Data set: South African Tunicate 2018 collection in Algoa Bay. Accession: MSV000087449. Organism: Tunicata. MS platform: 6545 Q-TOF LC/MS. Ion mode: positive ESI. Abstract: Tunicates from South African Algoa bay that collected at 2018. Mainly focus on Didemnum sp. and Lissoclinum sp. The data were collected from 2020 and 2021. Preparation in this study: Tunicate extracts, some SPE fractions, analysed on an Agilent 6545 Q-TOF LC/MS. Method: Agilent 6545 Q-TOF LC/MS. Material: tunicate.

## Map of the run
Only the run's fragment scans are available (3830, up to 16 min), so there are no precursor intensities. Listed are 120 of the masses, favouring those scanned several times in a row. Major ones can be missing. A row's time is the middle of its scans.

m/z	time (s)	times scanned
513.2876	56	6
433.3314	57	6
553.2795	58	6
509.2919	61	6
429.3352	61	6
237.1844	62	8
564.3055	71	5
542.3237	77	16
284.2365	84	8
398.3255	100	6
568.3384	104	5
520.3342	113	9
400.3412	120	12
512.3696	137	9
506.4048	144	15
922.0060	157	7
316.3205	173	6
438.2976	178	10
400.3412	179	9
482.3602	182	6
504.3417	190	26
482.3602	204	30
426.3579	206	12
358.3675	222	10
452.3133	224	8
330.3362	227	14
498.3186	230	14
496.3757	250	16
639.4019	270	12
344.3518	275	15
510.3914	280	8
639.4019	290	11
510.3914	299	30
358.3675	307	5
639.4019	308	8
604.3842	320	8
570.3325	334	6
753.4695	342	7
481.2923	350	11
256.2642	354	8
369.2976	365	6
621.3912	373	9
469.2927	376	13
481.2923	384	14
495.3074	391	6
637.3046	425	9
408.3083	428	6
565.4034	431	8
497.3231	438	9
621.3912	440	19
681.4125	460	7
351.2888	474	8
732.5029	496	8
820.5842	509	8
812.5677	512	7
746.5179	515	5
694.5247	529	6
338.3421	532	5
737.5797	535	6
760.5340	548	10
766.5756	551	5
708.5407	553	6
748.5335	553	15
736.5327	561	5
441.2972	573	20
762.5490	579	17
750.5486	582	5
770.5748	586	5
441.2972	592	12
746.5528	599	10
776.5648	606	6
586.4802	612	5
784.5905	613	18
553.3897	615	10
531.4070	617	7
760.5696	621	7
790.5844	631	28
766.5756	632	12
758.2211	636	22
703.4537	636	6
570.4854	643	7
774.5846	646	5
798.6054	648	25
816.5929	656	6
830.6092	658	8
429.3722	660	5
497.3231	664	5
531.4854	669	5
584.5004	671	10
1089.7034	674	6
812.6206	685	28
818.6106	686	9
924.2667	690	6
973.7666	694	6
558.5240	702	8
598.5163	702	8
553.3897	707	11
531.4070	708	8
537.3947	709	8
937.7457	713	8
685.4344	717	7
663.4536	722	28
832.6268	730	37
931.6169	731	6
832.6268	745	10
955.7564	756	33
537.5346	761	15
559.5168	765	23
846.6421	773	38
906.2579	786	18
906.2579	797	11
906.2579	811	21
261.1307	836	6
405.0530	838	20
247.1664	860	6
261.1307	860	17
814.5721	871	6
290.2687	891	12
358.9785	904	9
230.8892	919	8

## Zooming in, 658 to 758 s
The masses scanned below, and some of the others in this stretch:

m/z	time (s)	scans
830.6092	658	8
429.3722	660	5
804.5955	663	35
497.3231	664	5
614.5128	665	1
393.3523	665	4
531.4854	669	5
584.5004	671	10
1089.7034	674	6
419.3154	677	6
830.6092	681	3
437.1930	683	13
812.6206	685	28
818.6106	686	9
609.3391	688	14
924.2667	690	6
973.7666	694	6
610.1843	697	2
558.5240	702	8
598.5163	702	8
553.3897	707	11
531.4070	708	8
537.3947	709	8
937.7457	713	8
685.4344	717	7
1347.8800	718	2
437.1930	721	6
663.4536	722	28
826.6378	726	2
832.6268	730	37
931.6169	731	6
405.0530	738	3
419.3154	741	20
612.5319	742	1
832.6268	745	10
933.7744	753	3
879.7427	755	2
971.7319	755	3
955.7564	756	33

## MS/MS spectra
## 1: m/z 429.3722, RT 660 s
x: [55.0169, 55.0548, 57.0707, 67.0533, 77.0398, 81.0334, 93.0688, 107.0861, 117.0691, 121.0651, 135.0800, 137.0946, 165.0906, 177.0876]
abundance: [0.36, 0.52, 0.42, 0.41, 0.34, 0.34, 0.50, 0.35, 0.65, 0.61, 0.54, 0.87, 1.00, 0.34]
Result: Ion formula C29H49O2+; adduct and structure open. Confidence 0.93.
Peak formulas, by exact mass: m/z 55.0169 C3H3O+; m/z 55.0548 C4H7+; m/z 57.0707 C4H9+; m/z 67.0533 C5H7+; m/z 81.0334 C5H5O+; m/z 107.0861 C8H11+; m/z 117.0691 C9H9+; m/z 121.0651 C8H9O+; m/z 135.0800 C9H11O+; m/z 165.0906 C10H13O2+

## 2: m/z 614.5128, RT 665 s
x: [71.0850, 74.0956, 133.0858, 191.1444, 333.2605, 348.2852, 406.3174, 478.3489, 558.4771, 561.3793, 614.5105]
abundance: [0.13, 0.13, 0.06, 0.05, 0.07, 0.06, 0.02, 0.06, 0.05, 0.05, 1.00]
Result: Low-mass fragments fit 74.0956 C4H12N+, 71.0850 C5H11+.

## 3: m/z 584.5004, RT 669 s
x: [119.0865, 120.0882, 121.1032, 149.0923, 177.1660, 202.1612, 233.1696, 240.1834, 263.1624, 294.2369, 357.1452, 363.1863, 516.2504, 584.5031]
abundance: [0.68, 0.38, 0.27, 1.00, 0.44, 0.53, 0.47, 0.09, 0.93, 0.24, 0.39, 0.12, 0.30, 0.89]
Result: Ion formula probably C36H67NNaO3+. Another ion of the same compound would help confirm this.

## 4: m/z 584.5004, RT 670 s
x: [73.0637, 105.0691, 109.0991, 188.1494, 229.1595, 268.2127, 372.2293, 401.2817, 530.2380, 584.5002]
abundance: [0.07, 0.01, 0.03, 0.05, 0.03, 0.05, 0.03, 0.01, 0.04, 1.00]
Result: Ion formula C36H67NNaO3+; adduct and structure open. Another ion of the same compound would help confirm this.

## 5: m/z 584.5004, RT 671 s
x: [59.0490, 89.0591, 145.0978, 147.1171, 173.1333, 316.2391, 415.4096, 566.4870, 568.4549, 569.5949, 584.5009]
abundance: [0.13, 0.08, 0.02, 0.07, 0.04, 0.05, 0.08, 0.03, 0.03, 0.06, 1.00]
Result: Tentatively the lipid Cer 36:3;O2 (C36H67NO3, [M+Na]+). Another ion of the same compound would help confirm this. Confidence 0.59.
Peak formulas, by exact mass: m/z 59.0490 C3H7O+; m/z 147.1171 C11H15+; m/z 173.1333 C13H17+; m/z 316.2391 C21H32O2+•; m/z 584.5009 precursor

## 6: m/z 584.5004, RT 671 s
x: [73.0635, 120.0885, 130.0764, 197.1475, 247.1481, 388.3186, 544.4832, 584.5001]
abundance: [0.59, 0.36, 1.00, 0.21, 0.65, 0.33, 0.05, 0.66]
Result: Ion formula C36H67NNaO3+; adduct and structure open. Another ion of the same compound would help confirm this.

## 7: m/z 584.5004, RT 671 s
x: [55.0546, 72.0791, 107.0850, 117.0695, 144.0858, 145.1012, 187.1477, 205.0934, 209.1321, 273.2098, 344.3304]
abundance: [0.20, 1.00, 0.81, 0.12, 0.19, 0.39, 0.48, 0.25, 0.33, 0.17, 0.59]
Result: Ion formula probably C36H67NNaO3+. Another ion of the same compound would help confirm this. Confidence 0.58.
Peak formulas, by exact mass: m/z 55.0546 C4H7+; m/z 107.0850 C8H11+; m/z 117.0695 C9H9+; m/z 145.1012 C11H13+; m/z 187.1477 C14H19+; m/z 209.1321 C16H17+; m/z 273.2098 C18H27NO+•

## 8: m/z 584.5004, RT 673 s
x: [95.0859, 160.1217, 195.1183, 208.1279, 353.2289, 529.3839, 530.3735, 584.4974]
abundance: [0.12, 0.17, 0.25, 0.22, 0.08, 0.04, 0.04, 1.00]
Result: Ion formula probably C36H67NNaO3+. Another ion of the same compound would help confirm this.

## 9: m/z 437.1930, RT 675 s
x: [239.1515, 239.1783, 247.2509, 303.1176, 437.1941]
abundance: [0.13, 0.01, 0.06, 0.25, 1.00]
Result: Ion formula probably C24H30NaO6+. A better scan would help confirm this.

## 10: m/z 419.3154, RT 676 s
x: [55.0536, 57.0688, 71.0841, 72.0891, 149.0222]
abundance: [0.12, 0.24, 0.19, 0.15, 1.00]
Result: Ion formula C26H43O4+; adduct and structure open.

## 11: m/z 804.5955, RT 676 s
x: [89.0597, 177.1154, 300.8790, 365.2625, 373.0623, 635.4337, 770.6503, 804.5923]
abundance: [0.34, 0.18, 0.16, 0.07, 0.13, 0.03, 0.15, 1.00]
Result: Ion formula probably C40H87NO12P+. Confidence 0.55.
Peak formulas, by exact mass: m/z 89.0597 C4H9O2+; m/z 177.1154 C11H15NO+•; m/z 804.5923 precursor

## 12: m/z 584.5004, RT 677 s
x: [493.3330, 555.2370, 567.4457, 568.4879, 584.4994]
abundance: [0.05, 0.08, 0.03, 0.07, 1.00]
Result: Ion formula C36H67NNaO3+; adduct and structure open. Another ion of the same compound would help confirm this.

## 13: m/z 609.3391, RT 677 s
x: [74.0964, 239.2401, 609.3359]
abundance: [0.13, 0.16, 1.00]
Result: Ion formula probably C34H50NaO8+. A better scan would help confirm this.

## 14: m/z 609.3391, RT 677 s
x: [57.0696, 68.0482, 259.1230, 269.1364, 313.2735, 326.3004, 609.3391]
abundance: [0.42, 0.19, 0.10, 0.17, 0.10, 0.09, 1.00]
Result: Ion formula probably C34H50NaO8+. A better scan would help confirm this. Confidence 0.71.
Peak formulas, by exact mass: m/z 57.0696 C4H9+; m/z 269.1364 C12H22NaO5+; m/z 313.2735 C19H37O3+; m/z 609.3391 precursor

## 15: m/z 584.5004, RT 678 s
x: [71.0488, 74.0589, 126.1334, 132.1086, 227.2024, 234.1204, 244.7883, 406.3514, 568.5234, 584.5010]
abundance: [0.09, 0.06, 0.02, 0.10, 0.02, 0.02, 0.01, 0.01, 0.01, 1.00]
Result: Ion formula C36H67NNaO3+; adduct and structure open. Another ion of the same compound would help confirm this.

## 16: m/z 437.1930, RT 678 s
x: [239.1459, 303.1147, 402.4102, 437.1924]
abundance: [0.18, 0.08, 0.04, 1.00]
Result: Ion formula probably C24H30NaO6+. A better scan would help confirm this.

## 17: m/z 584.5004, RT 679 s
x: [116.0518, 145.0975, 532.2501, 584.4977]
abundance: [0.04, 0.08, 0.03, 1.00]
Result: Ion formula probably C36H67NNaO3+. Another ion of the same compound would help confirm this.

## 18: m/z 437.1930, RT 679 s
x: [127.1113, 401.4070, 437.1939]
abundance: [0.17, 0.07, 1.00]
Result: Ion formula probably C24H30NaO6+. A better scan would help confirm this. Confidence 0.70.
Peak formulas, by exact mass: m/z 127.1113 C8H15O+; m/z 437.1939 precursor

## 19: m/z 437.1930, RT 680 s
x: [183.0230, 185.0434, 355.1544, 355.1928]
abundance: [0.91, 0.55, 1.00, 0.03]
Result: [M+Na]+ of C24H30O6; a weak lead is Eplerenone, COC(=O)C1CC2=CC(=O)CCC2(C)C23OC2CC2(C)C(CCC24CCC(=O)O4)C13 or something close to it. A better scan would help confirm this. Confidence 0.56.
Structure candidates for C24H30O6 [M+Na]+, most likely first: Eplerenone, COC(=O)C1CC2=CC(=O)CCC2(C)C23OC2CC2(C)C(CCC24CCC(=O)O4)C13, p=44%; other, p=56%
Peak formulas, by exact mass: m/z 185.0434 C8H9O5+; m/z 355.1544 C21H23O5+ (C3H7NaO lost)

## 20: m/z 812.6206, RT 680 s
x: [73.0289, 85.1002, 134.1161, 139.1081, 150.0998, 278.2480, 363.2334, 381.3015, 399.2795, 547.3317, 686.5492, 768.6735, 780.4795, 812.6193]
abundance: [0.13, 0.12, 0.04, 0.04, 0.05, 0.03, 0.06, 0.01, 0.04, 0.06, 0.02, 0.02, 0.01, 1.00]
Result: Ion C44H87NNaO10+, likely [M+Na]+ of C44H87NO10; structure open. A better scan would help confirm this. Confidence 0.77.
Peak formulas, by exact mass: m/z 73.0289 C3H5O2+; m/z 85.1002 C6H13+; m/z 278.2480 C18H32NO+; m/z 363.2334 C25H31O2+; m/z 381.3015 C23H41O4+; m/z 686.5492 C43H74O6+•; m/z 812.6193 precursor

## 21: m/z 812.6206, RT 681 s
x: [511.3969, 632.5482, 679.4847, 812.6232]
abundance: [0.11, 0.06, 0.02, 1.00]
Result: Ion C44H87NNaO10+, likely [M+Na]+ of C44H87NO10; structure open. A better scan would help confirm this. Confidence 0.77.
Peak formulas, by exact mass: m/z 632.5482 C36H74NO7+; m/z 812.6232 precursor

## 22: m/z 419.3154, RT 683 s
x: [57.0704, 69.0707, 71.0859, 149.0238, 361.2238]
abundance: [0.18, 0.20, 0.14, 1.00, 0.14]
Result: Ion formula C26H43O4+; adduct and structure open. Confidence 1.00. Class: Benzene and substituted derivatives.
Structure candidates for C26H42O4 [M+H]+, most likely first: Diisononyl phthalate, CC(C)CCCCCCOC(=O)c1ccccc1C(=O)OCCCCCCC(C)C, p=26%; Dinonyl phthalate, CCCCCCCCCOC(=O)c1ccccc1C(=O)OCCCCCCCCC, p=5%; Octyl decyl phthalate, CCCCCCCCCCOC(=O)c1ccccc1C(=O)OCCCCCCCC, p=3%; other, p=66%
Peak formulas, by exact mass: m/z 57.0704 C4H9+; m/z 69.0707 C5H9+; m/z 71.0859 C5H11+; m/z 149.0238 C8H5O3+

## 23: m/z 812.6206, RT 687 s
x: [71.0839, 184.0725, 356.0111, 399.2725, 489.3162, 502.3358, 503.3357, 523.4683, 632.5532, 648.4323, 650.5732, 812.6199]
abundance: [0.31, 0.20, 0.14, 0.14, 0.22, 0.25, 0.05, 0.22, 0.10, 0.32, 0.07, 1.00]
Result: Level 3: PC 38:3 | C46H86NO8P | [M+H]+.
Peak formulas, by exact mass: m/z 184.0725 C5H15NO4P+; m/z 650.5732 C40H76NO5+; m/z 812.6199 precursor

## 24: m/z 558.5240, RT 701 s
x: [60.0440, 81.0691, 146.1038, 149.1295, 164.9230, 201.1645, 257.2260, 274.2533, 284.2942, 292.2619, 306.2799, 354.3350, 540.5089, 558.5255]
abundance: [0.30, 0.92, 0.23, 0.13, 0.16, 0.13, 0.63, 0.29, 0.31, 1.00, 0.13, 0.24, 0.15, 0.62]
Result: Ion formula C37H68NO2+; adduct and structure open. Confidence 0.91.
Peak formulas, by exact mass: m/z 60.0440 C2H6NO+; m/z 81.0691 C6H9+; m/z 201.1645 C15H21+; m/z 257.2260 C19H29+; m/z 274.2533 C19H32N+; m/z 284.2942 C18H38NO+; m/z 292.2619 C19H34NO+; m/z 306.2799 C20H36NO+; m/z 354.3350 C22H44NO2+; m/z 558.5255 precursor

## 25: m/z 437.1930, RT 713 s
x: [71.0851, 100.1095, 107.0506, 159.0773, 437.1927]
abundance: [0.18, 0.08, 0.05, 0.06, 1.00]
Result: Ion formula C24H30NaO6+; adduct and structure open. Confidence 0.91.
Peak formulas, by exact mass: m/z 71.0851 C5H11+; m/z 159.0773 C9H12NaO+; m/z 437.1927 precursor

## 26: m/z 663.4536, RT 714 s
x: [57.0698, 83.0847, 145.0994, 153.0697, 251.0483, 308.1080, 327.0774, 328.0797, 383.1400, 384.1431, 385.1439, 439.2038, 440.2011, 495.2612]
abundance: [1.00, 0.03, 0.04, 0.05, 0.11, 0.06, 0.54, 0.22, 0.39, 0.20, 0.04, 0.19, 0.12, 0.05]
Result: Ion C42H64O4P+, likely [M+H]+ of C42H63O4P; structure open. Confidence 0.95. Class: Organic phosphoric acids and derivatives.
Structure candidates for C42H63O4P [M+H]+, most likely first: Tris(2,4-di-tert-butylphenyl)phosphate, CC(C)(C)c1ccc(OP(=O)(Oc2ccc(C(C)(C)C)cc2C(C)(C)C)Oc2ccc(C(C)(C)C)cc2C(C)(C)C)c(C(C)(C)C)c1, p=46%; tris[2-(2,4,4-trimethylpentan-2-yl)phenyl] phosphate, CC(C)(C)CC(C)(C)c1ccccc1OP(=O)(Oc1ccccc1C(C)(C)CC(C)(C)C)Oc1ccccc1C(C)(C)CC(C)(C)C, p=5%; other, p=49%
Peak formulas, by exact mass: m/z 57.0698 C4H9+; m/z 153.0697 C12H9+; m/z 327.0774 C18H16O4P+; m/z 383.1400 C22H24O4P+; m/z 439.2038 C26H32O4P+

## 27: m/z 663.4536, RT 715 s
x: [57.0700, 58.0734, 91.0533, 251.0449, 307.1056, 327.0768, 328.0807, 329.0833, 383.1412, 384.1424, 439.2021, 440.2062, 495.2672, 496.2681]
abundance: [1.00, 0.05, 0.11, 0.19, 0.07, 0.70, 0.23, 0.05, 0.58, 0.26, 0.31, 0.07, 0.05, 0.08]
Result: Ion C42H64O4P+, likely [M+H]+ of C42H63O4P; structure open. Confidence 0.96. Class: Organic phosphoric acids and derivatives.
Structure candidates for C42H63O4P [M+H]+, most likely first: Tris(2,4-di-tert-butylphenyl)phosphate, CC(C)(C)c1ccc(OP(=O)(Oc2ccc(C(C)(C)C)cc2C(C)(C)C)Oc2ccc(C(C)(C)C)cc2C(C)(C)C)c(C(C)(C)C)c1, p=47%; tris[2-(2,4,4-trimethylpentan-2-yl)phenyl] phosphate, CC(C)(C)CC(C)(C)c1ccccc1OP(=O)(Oc1ccccc1C(C)(C)CC(C)(C)C)Oc1ccccc1C(C)(C)CC(C)(C)C, p=5%; other, p=48%
Peak formulas, by exact mass: m/z 57.0700 C4H9+; m/z 91.0533 C7H7+; m/z 327.0768 C18H16O4P+; m/z 383.1412 C22H24O4P+; m/z 439.2021 C26H32O4P+; m/z 495.2672 C30H40O4P+

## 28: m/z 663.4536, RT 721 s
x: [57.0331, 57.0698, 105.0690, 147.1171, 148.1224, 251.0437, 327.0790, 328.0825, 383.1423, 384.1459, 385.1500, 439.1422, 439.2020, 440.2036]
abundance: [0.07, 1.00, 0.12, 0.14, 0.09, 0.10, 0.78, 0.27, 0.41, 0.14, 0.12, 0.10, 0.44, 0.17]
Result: Ion C42H64O4P+, likely [M+H]+ of C42H63O4P; structure open. Confidence 0.94. Class: Organic phosphoric acids and derivatives.
Structure candidates for C42H63O4P [M+H]+, most likely first: Tris(2,4-di-tert-butylphenyl)phosphate, CC(C)(C)c1ccc(OP(=O)(Oc2ccc(C(C)(C)C)cc2C(C)(C)C)Oc2ccc(C(C)(C)C)cc2C(C)(C)C)c(C(C)(C)C)c1, p=46%; tris[2-(2,4,4-trimethylpentan-2-yl)phenyl] phosphate, CC(C)(C)CC(C)(C)c1ccccc1OP(=O)(Oc1ccccc1C(C)(C)CC(C)(C)C)Oc1ccccc1C(C)(C)CC(C)(C)C, p=5%; other, p=49%
Peak formulas, by exact mass: m/z 57.0331 C3H5O+; m/z 57.0698 C4H9+; m/z 105.0690 C8H9+; m/z 147.1171 C11H15+; m/z 383.1423 C22H24O4P+; m/z 439.2020 C26H32O4P+

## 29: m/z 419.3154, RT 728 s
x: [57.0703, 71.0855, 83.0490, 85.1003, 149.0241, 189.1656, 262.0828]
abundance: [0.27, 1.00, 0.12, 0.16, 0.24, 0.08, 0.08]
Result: Formula only (level 4): C26H42O4, [M+H]+.
Peak formulas, by exact mass: m/z 57.0703 C4H9+; m/z 71.0855 C5H11+; m/z 83.0490 C5H7O+; m/z 85.1003 C6H13+; m/z 149.0241 C8H5O3+

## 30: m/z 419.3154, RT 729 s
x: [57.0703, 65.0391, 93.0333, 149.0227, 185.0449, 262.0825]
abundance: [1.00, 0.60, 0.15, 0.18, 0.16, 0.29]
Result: Ion C26H43O4+, likely [M+H]+ of C26H42O4; structure open. Confidence 0.97. Class: Benzene and substituted derivatives.
Structure candidates for C26H42O4 [M+H]+, most likely first: Diisononyl phthalate, CC(C)CCCCCCOC(=O)c1ccccc1C(=O)OCCCCCCC(C)C, p=20%; Octyl decyl phthalate, CCCCCCCCCCOC(=O)c1ccccc1C(=O)OCCCCCCCC, p=9%; Bis(3,5,5-trimethylhexyl) phthalate, CC(CCOC(=O)c1ccccc1C(=O)OCCC(C)CC(C)(C)C)CC(C)(C)C, p=9%; CC(C)CCCCCCCOC(=O)c1ccccc1C(=O)OCCCCCC(C)C, p=5%; Dinonyl phthalate, CCCCCCCCCOC(=O)c1ccccc1C(=O)OCCCCCCCCC, p=4%; other, p=53%
Peak formulas, by exact mass: m/z 57.0703 C4H9+; m/z 65.0391 C5H5+; m/z 93.0333 C6H5O+; m/z 149.0227 C8H5O3+

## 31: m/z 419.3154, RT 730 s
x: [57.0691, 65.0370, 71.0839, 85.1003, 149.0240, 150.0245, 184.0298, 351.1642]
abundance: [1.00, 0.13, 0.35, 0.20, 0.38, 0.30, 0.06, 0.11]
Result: [M+H]+, C26H42O4, CC(C)CCCCCCOC(=O)c1ccccc1C(=O)OCCCCCCC(C)C, Diisononyl phthalate [level 2] Isomers are not excluded. Belongs to Benzene and substituted derivatives.
Peak formulas, by exact mass: m/z 57.0691 C4H9+; m/z 85.1003 C6H13+; m/z 149.0240 C8H5O3+

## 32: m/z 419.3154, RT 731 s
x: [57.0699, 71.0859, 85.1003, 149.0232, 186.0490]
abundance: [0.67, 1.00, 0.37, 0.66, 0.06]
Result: The ion is best explained as C26H43O4+.
Peak formulas, by exact mass: m/z 57.0699 C4H9+; m/z 71.0859 C5H11+; m/z 85.1003 C6H13+; m/z 149.0232 C8H5O3+

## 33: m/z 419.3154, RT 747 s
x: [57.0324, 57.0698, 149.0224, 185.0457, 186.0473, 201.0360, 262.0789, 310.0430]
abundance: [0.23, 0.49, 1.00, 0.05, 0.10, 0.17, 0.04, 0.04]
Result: Ion C26H43O4+, likely [M+H]+ of C26H42O4; structure open. Confidence 0.95. Class: Benzene and substituted derivatives.
Structure candidates for C26H42O4 [M+H]+, most likely first: Diisononyl phthalate, CC(C)CCCCCCOC(=O)c1ccccc1C(=O)OCCCCCCC(C)C, p=29%; 2-(16-methylheptadecoxycarbonyl)benzoic acid, CC(C)CCCCCCCCCCCCCCCOC(=O)c1ccccc1C(=O)O, p=6%; Octyl decyl phthalate, CCCCCCCCCCOC(=O)c1ccccc1C(=O)OCCCCCCCC, p=5%; Dinonyl phthalate, CCCCCCCCCOC(=O)c1ccccc1C(=O)OCCCCCCCCC, p=5%; other, p=55%
Peak formulas, by exact mass: m/z 57.0698 C4H9+; m/z 149.0224 C8H5O3+

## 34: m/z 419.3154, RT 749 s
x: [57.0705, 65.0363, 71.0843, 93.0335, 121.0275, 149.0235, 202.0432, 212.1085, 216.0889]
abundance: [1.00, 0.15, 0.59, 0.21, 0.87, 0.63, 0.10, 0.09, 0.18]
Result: Level 2: Diisononyl phthalate | C26H42O4 | [M+H]+ | CC(C)CCCCCCOC(=O)c1ccccc1C(=O)OCCCCCCC(C)C Isomers are not excluded. Belongs to Benzenoids / Benzene and substituted derivatives.
Peak formulas, by exact mass: m/z 57.0705 C4H9+; m/z 93.0335 C6H5O+; m/z 121.0275 C7H5O2+; m/z 149.0235 C8H5O3+

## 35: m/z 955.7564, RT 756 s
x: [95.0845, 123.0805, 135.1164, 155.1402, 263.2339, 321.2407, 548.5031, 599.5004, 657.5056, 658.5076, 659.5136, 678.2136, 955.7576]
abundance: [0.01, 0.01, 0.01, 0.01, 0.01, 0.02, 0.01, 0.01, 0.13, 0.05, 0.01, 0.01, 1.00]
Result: Ion C57H104NaO9+, likely [M+Na]+ of C57H104O9; structure open. Confidence 0.95. Class: Glycerolipids.
Peak formulas, by exact mass: m/z 95.0845 C7H11+; m/z 123.0805 C8H11O+; m/z 135.1164 C10H15+; m/z 263.2339 C16H32NaO+; m/z 955.7576 precursor

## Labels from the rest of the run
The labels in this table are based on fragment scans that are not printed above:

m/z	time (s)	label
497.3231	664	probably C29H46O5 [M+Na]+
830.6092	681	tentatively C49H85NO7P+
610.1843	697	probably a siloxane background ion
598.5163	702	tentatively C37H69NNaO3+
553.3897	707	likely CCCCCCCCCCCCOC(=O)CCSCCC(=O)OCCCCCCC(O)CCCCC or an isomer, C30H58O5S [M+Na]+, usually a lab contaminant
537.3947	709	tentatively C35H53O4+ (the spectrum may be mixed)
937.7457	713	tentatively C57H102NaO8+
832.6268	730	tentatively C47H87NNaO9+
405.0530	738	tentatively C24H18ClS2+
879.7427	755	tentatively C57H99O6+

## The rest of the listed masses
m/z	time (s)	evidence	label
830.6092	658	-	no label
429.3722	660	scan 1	C29H49O2+
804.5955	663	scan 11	tentatively C40H87NO12P+
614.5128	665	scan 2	no label
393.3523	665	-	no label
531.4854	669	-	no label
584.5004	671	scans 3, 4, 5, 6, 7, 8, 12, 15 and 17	tentatively Cer 36:3;O2, C36H67NO3 [M+Na]+
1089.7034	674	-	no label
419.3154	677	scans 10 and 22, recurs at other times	probably C26H43O4+ (perhaps background, or a peak's tail)
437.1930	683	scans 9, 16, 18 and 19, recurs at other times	tentatively Eplerenone or an isomer, C24H30O6 [M+Na]+ (perhaps background, or a peak's tail)
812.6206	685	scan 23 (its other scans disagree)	PC 38:3, C46H86NO8P [M+H]+
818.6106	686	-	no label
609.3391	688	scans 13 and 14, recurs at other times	tentatively C34H50NaO8+ (perhaps background, or a peak's tail)
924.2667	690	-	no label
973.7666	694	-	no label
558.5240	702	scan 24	C37H68NO2+
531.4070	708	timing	probably [M+H]+ of the molecule that gives 553.3897 (likely CCCCCCCCCCCCOC(=O)CCSCCC(=O)OCCCCCCC(O)CCCCC or an isomer), usually a lab contaminant
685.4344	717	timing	probably [M+Na]+ of the molecule that gives 663.4536 (C42H63O4P)
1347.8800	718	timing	probably [2M+Na]+ of the molecule that gives 663.4536 (C42H63O4P)
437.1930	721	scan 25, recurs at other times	C24H30NaO6+ (perhaps background, or a peak's tail)
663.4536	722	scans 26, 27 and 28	probably C42H63O4P [M+H]+
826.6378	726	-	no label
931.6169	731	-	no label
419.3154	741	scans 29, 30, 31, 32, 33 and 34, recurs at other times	putatively Diisononyl phthalate or an isomer, C26H42O4 [M+H]+, usually a lab contaminant (perhaps background, or a peak's tail)
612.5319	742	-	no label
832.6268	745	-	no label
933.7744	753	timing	probably [M+H]+ of the molecule that gives 955.7564 (C57H104O9)
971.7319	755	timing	probably [M+K]+ of the molecule that gives 955.7564 (C57H104O9)
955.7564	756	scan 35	probably C57H104O9 [M+Na]+

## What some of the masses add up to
- At 707 s, 2 masses probably come from one molecule, likely CCCCCCCCCCCCOC(=O)CCSCCC(=O)OCCCCCCC(O)CCCCC or an isomer (C30H58O5S), usually a lab contaminant: 553.3897 [M+Na]+ and 531.4070 [M+H]+.
- At 722 s, 3 masses probably come from one molecule, C42H63O4P: 663.4536 [M+H]+, 685.4344 [M+Na]+ and 1347.8800 [2M+Na]+.
- At 756 s, 3 masses probably come from one molecule, C57H104O9: 955.7564 [M+Na]+, 933.7744 [M+H]+ and 971.7319 [M+K]+.